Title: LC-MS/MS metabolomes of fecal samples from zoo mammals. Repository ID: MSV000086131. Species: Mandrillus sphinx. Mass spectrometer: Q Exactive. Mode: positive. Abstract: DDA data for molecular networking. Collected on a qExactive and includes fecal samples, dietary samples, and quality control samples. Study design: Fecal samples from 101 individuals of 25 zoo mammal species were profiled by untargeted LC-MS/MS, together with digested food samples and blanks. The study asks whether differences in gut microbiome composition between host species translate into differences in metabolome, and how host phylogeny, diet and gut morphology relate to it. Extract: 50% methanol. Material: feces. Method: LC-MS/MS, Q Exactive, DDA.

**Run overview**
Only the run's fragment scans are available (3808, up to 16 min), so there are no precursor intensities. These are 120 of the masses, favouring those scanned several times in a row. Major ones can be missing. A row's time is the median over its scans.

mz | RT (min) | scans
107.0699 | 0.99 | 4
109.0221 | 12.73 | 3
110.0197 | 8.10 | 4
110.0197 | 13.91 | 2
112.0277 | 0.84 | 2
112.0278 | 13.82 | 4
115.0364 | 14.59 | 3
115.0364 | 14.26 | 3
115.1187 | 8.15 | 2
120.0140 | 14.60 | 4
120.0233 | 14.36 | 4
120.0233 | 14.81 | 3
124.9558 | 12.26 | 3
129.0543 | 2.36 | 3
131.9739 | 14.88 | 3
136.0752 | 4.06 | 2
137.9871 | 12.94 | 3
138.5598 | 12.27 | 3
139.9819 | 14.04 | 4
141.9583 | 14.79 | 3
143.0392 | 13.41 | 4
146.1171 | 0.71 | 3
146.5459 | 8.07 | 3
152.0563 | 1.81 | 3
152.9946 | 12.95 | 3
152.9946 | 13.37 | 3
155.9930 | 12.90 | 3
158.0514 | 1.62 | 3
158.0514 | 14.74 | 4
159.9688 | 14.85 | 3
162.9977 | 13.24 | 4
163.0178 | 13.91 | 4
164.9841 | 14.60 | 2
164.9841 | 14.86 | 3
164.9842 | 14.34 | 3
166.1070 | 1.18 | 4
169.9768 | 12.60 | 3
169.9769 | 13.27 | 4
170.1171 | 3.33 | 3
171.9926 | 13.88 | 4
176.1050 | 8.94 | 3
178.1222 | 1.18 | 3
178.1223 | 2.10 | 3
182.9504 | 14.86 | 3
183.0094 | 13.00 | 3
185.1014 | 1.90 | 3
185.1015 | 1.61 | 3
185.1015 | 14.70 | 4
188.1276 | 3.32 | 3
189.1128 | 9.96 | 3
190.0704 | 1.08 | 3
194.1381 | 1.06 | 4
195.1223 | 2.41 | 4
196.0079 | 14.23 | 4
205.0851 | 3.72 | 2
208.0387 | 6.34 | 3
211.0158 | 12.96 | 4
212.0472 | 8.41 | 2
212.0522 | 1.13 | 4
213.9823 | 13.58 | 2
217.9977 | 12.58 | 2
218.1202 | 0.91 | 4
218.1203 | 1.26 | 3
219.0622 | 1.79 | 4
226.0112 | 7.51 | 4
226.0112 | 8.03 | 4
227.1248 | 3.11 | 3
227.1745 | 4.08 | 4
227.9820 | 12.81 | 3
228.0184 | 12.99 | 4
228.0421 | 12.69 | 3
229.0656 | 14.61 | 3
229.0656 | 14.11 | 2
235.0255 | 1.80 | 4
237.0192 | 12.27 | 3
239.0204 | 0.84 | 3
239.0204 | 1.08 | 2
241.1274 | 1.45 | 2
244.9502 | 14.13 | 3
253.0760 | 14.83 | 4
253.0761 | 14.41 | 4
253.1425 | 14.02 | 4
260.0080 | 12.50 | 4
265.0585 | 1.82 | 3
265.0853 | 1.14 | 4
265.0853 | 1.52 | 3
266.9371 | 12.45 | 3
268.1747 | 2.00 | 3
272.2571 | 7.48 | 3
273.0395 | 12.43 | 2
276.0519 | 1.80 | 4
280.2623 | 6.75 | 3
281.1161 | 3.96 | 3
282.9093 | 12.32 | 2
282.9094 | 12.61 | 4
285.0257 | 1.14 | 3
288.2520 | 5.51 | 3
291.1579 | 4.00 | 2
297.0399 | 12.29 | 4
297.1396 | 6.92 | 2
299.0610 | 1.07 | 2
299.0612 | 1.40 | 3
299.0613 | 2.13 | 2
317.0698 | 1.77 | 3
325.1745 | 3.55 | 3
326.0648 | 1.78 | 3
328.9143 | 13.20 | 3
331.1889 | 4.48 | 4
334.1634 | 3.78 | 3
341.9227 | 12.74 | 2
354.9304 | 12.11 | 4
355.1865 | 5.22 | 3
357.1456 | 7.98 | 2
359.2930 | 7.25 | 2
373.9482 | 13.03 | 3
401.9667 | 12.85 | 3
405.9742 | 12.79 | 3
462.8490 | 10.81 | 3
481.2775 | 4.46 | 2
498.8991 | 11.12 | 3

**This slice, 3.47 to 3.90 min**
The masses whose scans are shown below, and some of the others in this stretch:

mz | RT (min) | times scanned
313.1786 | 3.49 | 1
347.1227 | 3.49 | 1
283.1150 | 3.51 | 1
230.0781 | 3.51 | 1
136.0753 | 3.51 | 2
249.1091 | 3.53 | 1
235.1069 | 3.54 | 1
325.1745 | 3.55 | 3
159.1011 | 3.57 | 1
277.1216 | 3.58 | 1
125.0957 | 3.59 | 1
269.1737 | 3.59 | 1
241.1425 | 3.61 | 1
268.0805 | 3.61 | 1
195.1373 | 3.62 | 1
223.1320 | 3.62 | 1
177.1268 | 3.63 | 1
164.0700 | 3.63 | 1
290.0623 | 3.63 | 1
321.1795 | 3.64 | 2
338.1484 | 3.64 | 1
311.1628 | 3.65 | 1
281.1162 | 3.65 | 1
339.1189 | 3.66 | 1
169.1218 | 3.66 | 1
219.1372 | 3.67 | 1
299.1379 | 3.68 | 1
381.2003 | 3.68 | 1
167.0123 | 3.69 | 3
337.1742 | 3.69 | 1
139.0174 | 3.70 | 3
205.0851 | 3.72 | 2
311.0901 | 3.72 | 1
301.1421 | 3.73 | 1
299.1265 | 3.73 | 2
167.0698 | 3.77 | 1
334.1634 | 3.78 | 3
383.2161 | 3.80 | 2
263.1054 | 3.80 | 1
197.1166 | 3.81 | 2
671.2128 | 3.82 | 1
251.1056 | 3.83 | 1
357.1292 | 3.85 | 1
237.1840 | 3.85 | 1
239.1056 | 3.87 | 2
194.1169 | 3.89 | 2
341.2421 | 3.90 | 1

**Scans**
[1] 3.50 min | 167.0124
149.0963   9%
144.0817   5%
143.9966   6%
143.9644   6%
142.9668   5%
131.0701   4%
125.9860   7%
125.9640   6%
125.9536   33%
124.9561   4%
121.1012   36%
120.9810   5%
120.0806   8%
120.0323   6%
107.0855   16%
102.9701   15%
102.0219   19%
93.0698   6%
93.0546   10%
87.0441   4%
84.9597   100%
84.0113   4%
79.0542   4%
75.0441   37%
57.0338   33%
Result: Likely inorganic or metal-containing ion. This scan alone may not settle the call.

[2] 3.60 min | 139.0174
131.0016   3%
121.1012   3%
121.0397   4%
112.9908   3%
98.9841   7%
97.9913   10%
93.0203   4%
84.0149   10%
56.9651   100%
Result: Probably not a sample metabolite as such: calcium adduct ion, CaC4H7N2O+.

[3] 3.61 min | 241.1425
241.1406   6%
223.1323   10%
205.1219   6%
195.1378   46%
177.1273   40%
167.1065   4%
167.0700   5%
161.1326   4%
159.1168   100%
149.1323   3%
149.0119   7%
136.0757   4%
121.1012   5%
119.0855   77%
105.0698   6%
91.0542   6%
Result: C13H21O4+; most likely C13H20O4 as [M+H]+. No structure assigned.
Peak formulas, by exact mass:
  91.0542: C7H7+
  105.0698: C8H9+
  119.0855: C9H11+
  121.1012: C9H13+
  159.1168: C12H15+
  167.0700: C9H11O3+ loss of C4H10O
  167.1065: C10H15O2+ loss of C3H6O2
  177.1273: C12H17O+ loss of CH2O2 + H2O
  195.1378: C12H19O2+ loss of CH2O2
  205.1219: C13H17O2+ loss of 2 H2O
  223.1323: C13H19O3+ loss of H2O
  241.1406: C13H21O4+ precursor

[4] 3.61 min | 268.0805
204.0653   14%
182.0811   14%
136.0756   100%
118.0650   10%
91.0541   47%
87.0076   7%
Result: C12H14NO6+; most likely C12H13NO6 as [M+H]+. No structure assigned. Likely class: Carboxylic acids and derivatives.
Peak formulas, by exact mass:
  87.0076: C3H3O3+
  91.0541: C7H7+
  118.0650: C8H8N+
  136.0756: C8H10NO+
  182.0811: C9H12NO3+ loss of C3H2O3
  204.0653: C11H10NO3+ loss of CH2O2 + H2O
Candidates for C12H13NO6 [M+H]+, with the chance of each:
  0.14 O=C(O)CC(=O)N(O)C(Cc1ccccc1)C(=O)O (in silico)
  0.86 none of these

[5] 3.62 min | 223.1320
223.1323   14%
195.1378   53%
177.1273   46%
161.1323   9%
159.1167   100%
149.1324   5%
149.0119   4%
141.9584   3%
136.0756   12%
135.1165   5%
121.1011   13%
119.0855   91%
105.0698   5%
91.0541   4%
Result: Comes out with scan 3, and together they fit one molecule, C13H20O4, as [M+H]+ there and [M+H-H2O]+ here. The ion is then C13H19O3+.
Peak formulas, by exact mass:
  105.0698: C8H9+
  119.0855: C9H11+
  121.1011: C9H13+
  135.1165: C10H15+ loss of C3H4O3
  149.1324: C11H17+ loss of C2H2O3
  159.1167: C12H15+ loss of CH2O2 + H2O
  161.1323: C12H17+ loss of CH2O3
  177.1273: C12H17O+ loss of CH2O2
  195.1378: C12H19O2+ loss of CO
  223.1323: C13H19O3+ precursor

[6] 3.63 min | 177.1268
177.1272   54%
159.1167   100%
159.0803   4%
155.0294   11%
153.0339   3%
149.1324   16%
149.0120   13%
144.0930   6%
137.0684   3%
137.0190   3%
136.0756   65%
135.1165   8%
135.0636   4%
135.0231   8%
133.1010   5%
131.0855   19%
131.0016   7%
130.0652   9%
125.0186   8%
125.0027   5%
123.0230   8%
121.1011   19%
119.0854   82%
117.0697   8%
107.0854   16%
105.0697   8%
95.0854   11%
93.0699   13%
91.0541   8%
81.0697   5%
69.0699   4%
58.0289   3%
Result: Ion formula C12H17O+; adduct and structure open.
Peak formulas, by exact mass:
  81.0697: C6H9+ loss of C6H8O
  91.0541: C7H7+ loss of C5H10O
  93.0699: C7H9+ loss of C5H8O
  95.0854: C7H11+ loss of C5H6O
  105.0697: C8H9+ loss of C4H8O
  107.0854: C8H11+ loss of C4H6O
  117.0697: C9H9+ loss of C3H8O
  119.0854: C9H11+ loss of C3H6O
  121.1011: C9H13+ loss of C3H4O
  131.0855: C10H11+ loss of C2H6O
  133.1010: C10H13+ loss of C2H4O
  135.1165: C10H15+ loss of C2H2O
  149.1324: C11H17+ loss of CO
  159.1167: C12H15+ loss of H2O
  177.1272: C12H17O+ precursor

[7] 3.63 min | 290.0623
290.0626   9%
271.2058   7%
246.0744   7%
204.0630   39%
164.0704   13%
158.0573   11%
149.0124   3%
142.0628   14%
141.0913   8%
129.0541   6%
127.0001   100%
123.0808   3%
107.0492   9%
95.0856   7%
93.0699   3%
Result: Elutes with scan 4, and the two masses fit one molecule, C12H13NO6, as [M+H]+ there and [M+Na]+ here. The ion is then C12H13NNaO6+.
Peak formulas, by exact mass:
  95.0856: C7H11+
  107.0492: C7H7O+
  127.0001: C3H4NaO4+
  129.0541: C6H9O3+
  142.0628: C8H9NNa+
  158.0573: C8H9NNaO+
  164.0704: C9H10NO2+
  204.0630: C9H11NNaO3+ loss of C3H2O3
  246.0744: C11H13NNaO4+ loss of CO2
  290.0626: C12H13NNaO6+ precursor

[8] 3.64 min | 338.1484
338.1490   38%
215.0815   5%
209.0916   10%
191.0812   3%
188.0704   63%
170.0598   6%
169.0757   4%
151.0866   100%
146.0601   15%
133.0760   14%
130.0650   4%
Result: C19H20N3O3+; most likely C19H19N3O3 as [M+H]+. No structure assigned.
Peak formulas, by exact mass:
  130.0650: C9H8N+
  133.0760: C8H9N2+
  146.0601: C9H8NO+
  151.0866: C8H11N2O+
  170.0598: C11H8NO+
  188.0704: C11H10NO2+
  209.0916: C10H13N2O3+
  215.0815: C12H11N2O2+
  338.1490: C19H20N3O3+ precursor

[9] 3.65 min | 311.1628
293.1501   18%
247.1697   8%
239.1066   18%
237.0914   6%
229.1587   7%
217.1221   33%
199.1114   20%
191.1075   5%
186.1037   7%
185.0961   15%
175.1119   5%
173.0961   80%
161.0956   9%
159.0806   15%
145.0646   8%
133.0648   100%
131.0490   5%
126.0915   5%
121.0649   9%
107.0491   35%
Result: Ion formula C20H23O3+; adduct and structure open.
Peak formulas, by exact mass:
  107.0491: C7H7O+
  121.0649: C8H9O+
  131.0490: C9H7O+
  133.0648: C9H9O+
  145.0646: C10H9O+
  159.0806: C11H11O+
  161.0956: C11H13O+
  173.0961: C12H13O+
  175.1119: C12H15O+
  185.0961: C13H13O+
  191.1075: C12H15O2+
  199.1114: C14H15O+
  217.1221: C14H17O2+ loss of C6H6O
  229.1587: C16H21O+ loss of C4H2O2
  237.0914: C16H13O2+ loss of C4H10O
  239.1066: C16H15O2+ loss of C4H8O

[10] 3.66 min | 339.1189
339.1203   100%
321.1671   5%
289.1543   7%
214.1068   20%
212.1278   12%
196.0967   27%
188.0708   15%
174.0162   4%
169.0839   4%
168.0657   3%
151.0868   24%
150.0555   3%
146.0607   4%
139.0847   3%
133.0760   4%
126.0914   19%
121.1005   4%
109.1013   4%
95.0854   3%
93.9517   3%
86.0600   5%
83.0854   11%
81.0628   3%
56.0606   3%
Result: Ion formula C18H20NaO5+; adduct and structure open. Another ion of the same compound would help confirm this.

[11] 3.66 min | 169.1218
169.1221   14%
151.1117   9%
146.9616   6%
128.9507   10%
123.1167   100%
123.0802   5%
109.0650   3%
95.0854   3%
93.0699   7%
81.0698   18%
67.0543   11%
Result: Ion formula C10H17O2+; adduct and structure open.
Peak formulas, by exact mass:
  67.0543: C5H7+
  81.0698: C6H9+ loss of C4H8O2
  93.0699: C7H9+ loss of C3H8O2
  123.0802: C8H11O+ loss of C2H6O
  123.1167: C9H15+ loss of CH2O2
  151.1117: C10H15O+ loss of H2O
  169.1221: C10H17O2+ precursor

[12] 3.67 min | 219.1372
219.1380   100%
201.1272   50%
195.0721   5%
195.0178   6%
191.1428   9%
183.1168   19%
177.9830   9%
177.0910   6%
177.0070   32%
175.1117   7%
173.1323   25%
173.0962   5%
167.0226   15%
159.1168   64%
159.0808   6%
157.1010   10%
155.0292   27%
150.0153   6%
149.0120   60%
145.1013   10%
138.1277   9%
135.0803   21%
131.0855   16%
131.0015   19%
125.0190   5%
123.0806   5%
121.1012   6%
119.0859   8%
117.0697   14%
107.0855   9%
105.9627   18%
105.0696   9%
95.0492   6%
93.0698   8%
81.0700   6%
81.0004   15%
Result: Ion formula C14H19O2+; adduct and structure open.
Peak formulas, by exact mass:
  81.0700: C6H9+
  93.0698: C7H9+
  95.0492: C6H7O+
  105.0696: C8H9+
  107.0855: C8H11+
  117.0697: C9H9+
  119.0859: C9H11+
  121.1012: C9H13+ loss of C5H6O2
  123.0806: C8H11O+ loss of C6H8O
  131.0855: C10H11+ loss of C4H8O2
  135.0803: C9H11O+ loss of C5H8O
  145.1013: C11H13+ loss of C3H6O2
  157.1010: C12H13+ loss of C2H6O2
  159.0808: C11H11O+ loss of C3H8O
  159.1168: C12H15+ loss of C2H4O2
  173.0962: C12H13O+ loss of C2H6O
  173.1323: C13H17+ loss of CH2O2
  175.1117: C12H15O+ loss of C2H4O
  177.0910: C11H13O2+ loss of C3H6
  183.1168: C14H15+ loss of 2 H2O
  191.1428: C13H19O+ loss of CO
  201.1272: C14H17O+ loss of H2O
  219.1380: C14H19O2+ precursor

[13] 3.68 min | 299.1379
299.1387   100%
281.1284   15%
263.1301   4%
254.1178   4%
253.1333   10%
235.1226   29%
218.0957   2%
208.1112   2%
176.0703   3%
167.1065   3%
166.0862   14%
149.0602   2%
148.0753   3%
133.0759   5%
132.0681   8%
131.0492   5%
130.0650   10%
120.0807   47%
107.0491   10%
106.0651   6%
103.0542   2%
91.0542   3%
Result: C17H19N2O3+; most likely C17H18N2O3 as [M+H]+. No structure assigned.
Peak formulas, by exact mass:
  91.0542: C7H7+
  106.0651: C7H8N+
  107.0491: C7H7O+
  120.0807: C8H10N+
  130.0650: C9H8N+
  131.0492: C9H7O+
  132.0681: C8H8N2+•
  133.0759: C8H9N2+
  148.0753: C9H10NO+
  149.0602: C9H9O2+
  166.0862: C9H12NO2+
  167.1065: C10H15O2+
  176.0703: C10H10NO2+
  208.1112: C15H14N+ loss of C2H5NO3
  235.1226: C16H15N2+ loss of CH2O2 + H2O
  253.1333: C16H17N2O+ loss of CH2O2
  254.1178: C16H16NO2+ loss of CH3NO
  281.1284: C17H17N2O2+ loss of H2O
  299.1387: C17H19N2O3+ precursor

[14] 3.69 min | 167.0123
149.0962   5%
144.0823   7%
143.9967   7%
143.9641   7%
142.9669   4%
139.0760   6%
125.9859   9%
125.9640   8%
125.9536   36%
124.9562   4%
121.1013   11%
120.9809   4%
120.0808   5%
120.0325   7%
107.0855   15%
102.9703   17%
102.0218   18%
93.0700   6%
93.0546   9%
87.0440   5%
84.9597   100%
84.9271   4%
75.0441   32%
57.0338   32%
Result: Likely inorganic or metal-containing ion. This scan alone may not settle the call.

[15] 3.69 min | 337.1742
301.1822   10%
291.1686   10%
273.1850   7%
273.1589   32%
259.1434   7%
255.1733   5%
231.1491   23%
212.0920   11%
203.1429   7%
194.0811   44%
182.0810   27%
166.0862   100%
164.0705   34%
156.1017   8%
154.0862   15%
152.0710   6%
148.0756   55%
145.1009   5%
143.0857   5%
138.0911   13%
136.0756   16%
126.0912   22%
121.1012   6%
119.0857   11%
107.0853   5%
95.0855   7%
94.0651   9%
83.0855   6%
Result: C17H25N2O5+; most likely C17H24N2O5 as [M+H]+. No structure assigned.
Peak formulas, by exact mass:
  83.0855: C6H11+
  94.0651: C6H8N+
  95.0855: C7H11+
  107.0853: C8H11+
  119.0857: C9H11+
  121.1012: C9H13+
  126.0912: C7H12NO+
  136.0756: C8H10NO+
  138.0911: C8H12NO+
  143.0857: C11H11+
  145.1009: C11H13+
  148.0756: C9H10NO+
  152.0710: C8H10NO2+
  154.0862: C8H12NO2+
  156.1017: C8H14NO2+
  164.0705: C9H10NO2+
  166.0862: C9H12NO2+
  182.0810: C9H12NO3+
  194.0811: C10H12NO3+
  203.1429: C14H19O+
  212.0920: C10H14NO4+
  231.1491: C14H19N2O+
  259.1434: C15H19N2O2+ loss of C2H6O3
  273.1589: C16H21N2O2+ loss of CH2O2 + H2O

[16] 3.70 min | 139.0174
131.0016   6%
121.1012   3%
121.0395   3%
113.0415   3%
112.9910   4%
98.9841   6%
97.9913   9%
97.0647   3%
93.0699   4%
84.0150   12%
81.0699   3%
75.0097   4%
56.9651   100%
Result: Probably not a sample metabolite as such: calcium adduct ion, CaC4H7N2O+.

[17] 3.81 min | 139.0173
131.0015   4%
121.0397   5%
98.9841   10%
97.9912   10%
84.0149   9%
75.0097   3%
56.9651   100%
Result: Probably not a sample metabolite as such: calcium adduct ion, CaC4H7N2O+.

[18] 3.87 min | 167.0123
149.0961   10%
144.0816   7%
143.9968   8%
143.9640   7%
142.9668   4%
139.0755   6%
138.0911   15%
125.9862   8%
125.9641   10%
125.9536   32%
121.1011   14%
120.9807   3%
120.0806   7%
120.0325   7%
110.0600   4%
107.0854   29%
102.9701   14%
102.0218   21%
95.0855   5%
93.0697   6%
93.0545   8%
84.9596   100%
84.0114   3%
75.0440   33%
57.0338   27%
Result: Likely inorganic or metal-containing ion. This scan alone may not settle the call.

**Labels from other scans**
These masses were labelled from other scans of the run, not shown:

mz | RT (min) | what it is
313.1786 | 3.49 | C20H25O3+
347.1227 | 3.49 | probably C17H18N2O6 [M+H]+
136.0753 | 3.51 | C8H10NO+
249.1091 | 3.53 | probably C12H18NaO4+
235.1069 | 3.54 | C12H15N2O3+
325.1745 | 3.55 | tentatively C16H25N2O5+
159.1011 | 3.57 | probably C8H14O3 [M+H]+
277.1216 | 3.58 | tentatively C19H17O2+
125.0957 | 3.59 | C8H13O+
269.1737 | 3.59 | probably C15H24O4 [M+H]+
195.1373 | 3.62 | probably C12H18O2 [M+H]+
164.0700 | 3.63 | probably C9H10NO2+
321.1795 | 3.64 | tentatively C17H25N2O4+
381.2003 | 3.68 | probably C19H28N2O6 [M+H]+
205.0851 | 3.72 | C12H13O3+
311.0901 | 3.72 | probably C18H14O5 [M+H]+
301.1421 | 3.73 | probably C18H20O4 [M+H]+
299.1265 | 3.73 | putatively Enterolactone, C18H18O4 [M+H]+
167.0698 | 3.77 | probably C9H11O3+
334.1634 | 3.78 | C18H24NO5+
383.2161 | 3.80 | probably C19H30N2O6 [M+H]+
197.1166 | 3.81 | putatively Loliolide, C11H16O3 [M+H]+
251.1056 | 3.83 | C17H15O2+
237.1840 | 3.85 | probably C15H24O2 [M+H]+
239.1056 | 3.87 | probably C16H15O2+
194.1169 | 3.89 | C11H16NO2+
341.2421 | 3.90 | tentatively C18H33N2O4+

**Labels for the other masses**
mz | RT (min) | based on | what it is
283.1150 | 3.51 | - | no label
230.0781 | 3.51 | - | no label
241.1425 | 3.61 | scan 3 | probably C13H20O4 [M+H]+
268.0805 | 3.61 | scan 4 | probably C12H13NO6 [M+H]+
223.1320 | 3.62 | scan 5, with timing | probably [M+H-H2O]+ of the molecule that gives 241.1425 (C13H20O4)
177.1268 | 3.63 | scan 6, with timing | probably [M+H-H2O]+ of the molecule that gives 195.1373 (C12H18O2)
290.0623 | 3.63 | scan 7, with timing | probably [M+Na]+ of the molecule that gives 268.0805 (C12H13NO6)
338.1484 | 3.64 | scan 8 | probably C19H19N3O3 [M+H]+
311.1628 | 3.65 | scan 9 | C20H23O3+
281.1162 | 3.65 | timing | probably [M+H-H2O]+ of the molecule that gives 299.1265 (putatively Enterolactone)
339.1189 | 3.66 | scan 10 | probably C18H20NaO5+
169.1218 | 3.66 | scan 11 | C10H17O2+
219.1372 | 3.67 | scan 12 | C14H19O2+
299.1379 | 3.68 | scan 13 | probably C17H18N2O3 [M+H]+
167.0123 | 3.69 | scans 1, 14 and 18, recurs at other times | probably an inorganic or metal-containing ion (perhaps background, or a peak's tail)
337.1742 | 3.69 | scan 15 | probably C17H24N2O5 [M+H]+
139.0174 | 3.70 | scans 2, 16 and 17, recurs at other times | probably a calcium adduct ion (perhaps background, or a peak's tail)
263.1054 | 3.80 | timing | probably [M+H-2H2O]+ of the molecule that gives 299.1265 (putatively Enterolactone)
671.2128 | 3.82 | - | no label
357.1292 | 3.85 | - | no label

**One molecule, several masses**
- At 3.61 min, 2 masses probably come from one molecule, C13H20O4: 241.1425 [M+H]+ and 223.1320 [M+H-H2O]+.
- At 3.61 min, 2 masses probably come from one molecule, C12H13NO6: 268.0805 [M+H]+ and 290.0623 [M+Na]+.
- At 3.62 min, 2 masses probably come from one molecule, C12H18O2: 195.1373 [M+H]+ and 177.1268 [M+H-H2O]+.
- At 3.73 min, 3 masses probably come from one molecule, putatively Enterolactone (C18H18O4): 299.1265 [M+H]+, 281.1162 [M+H-H2O]+ and 263.1054 [M+H-2H2O]+.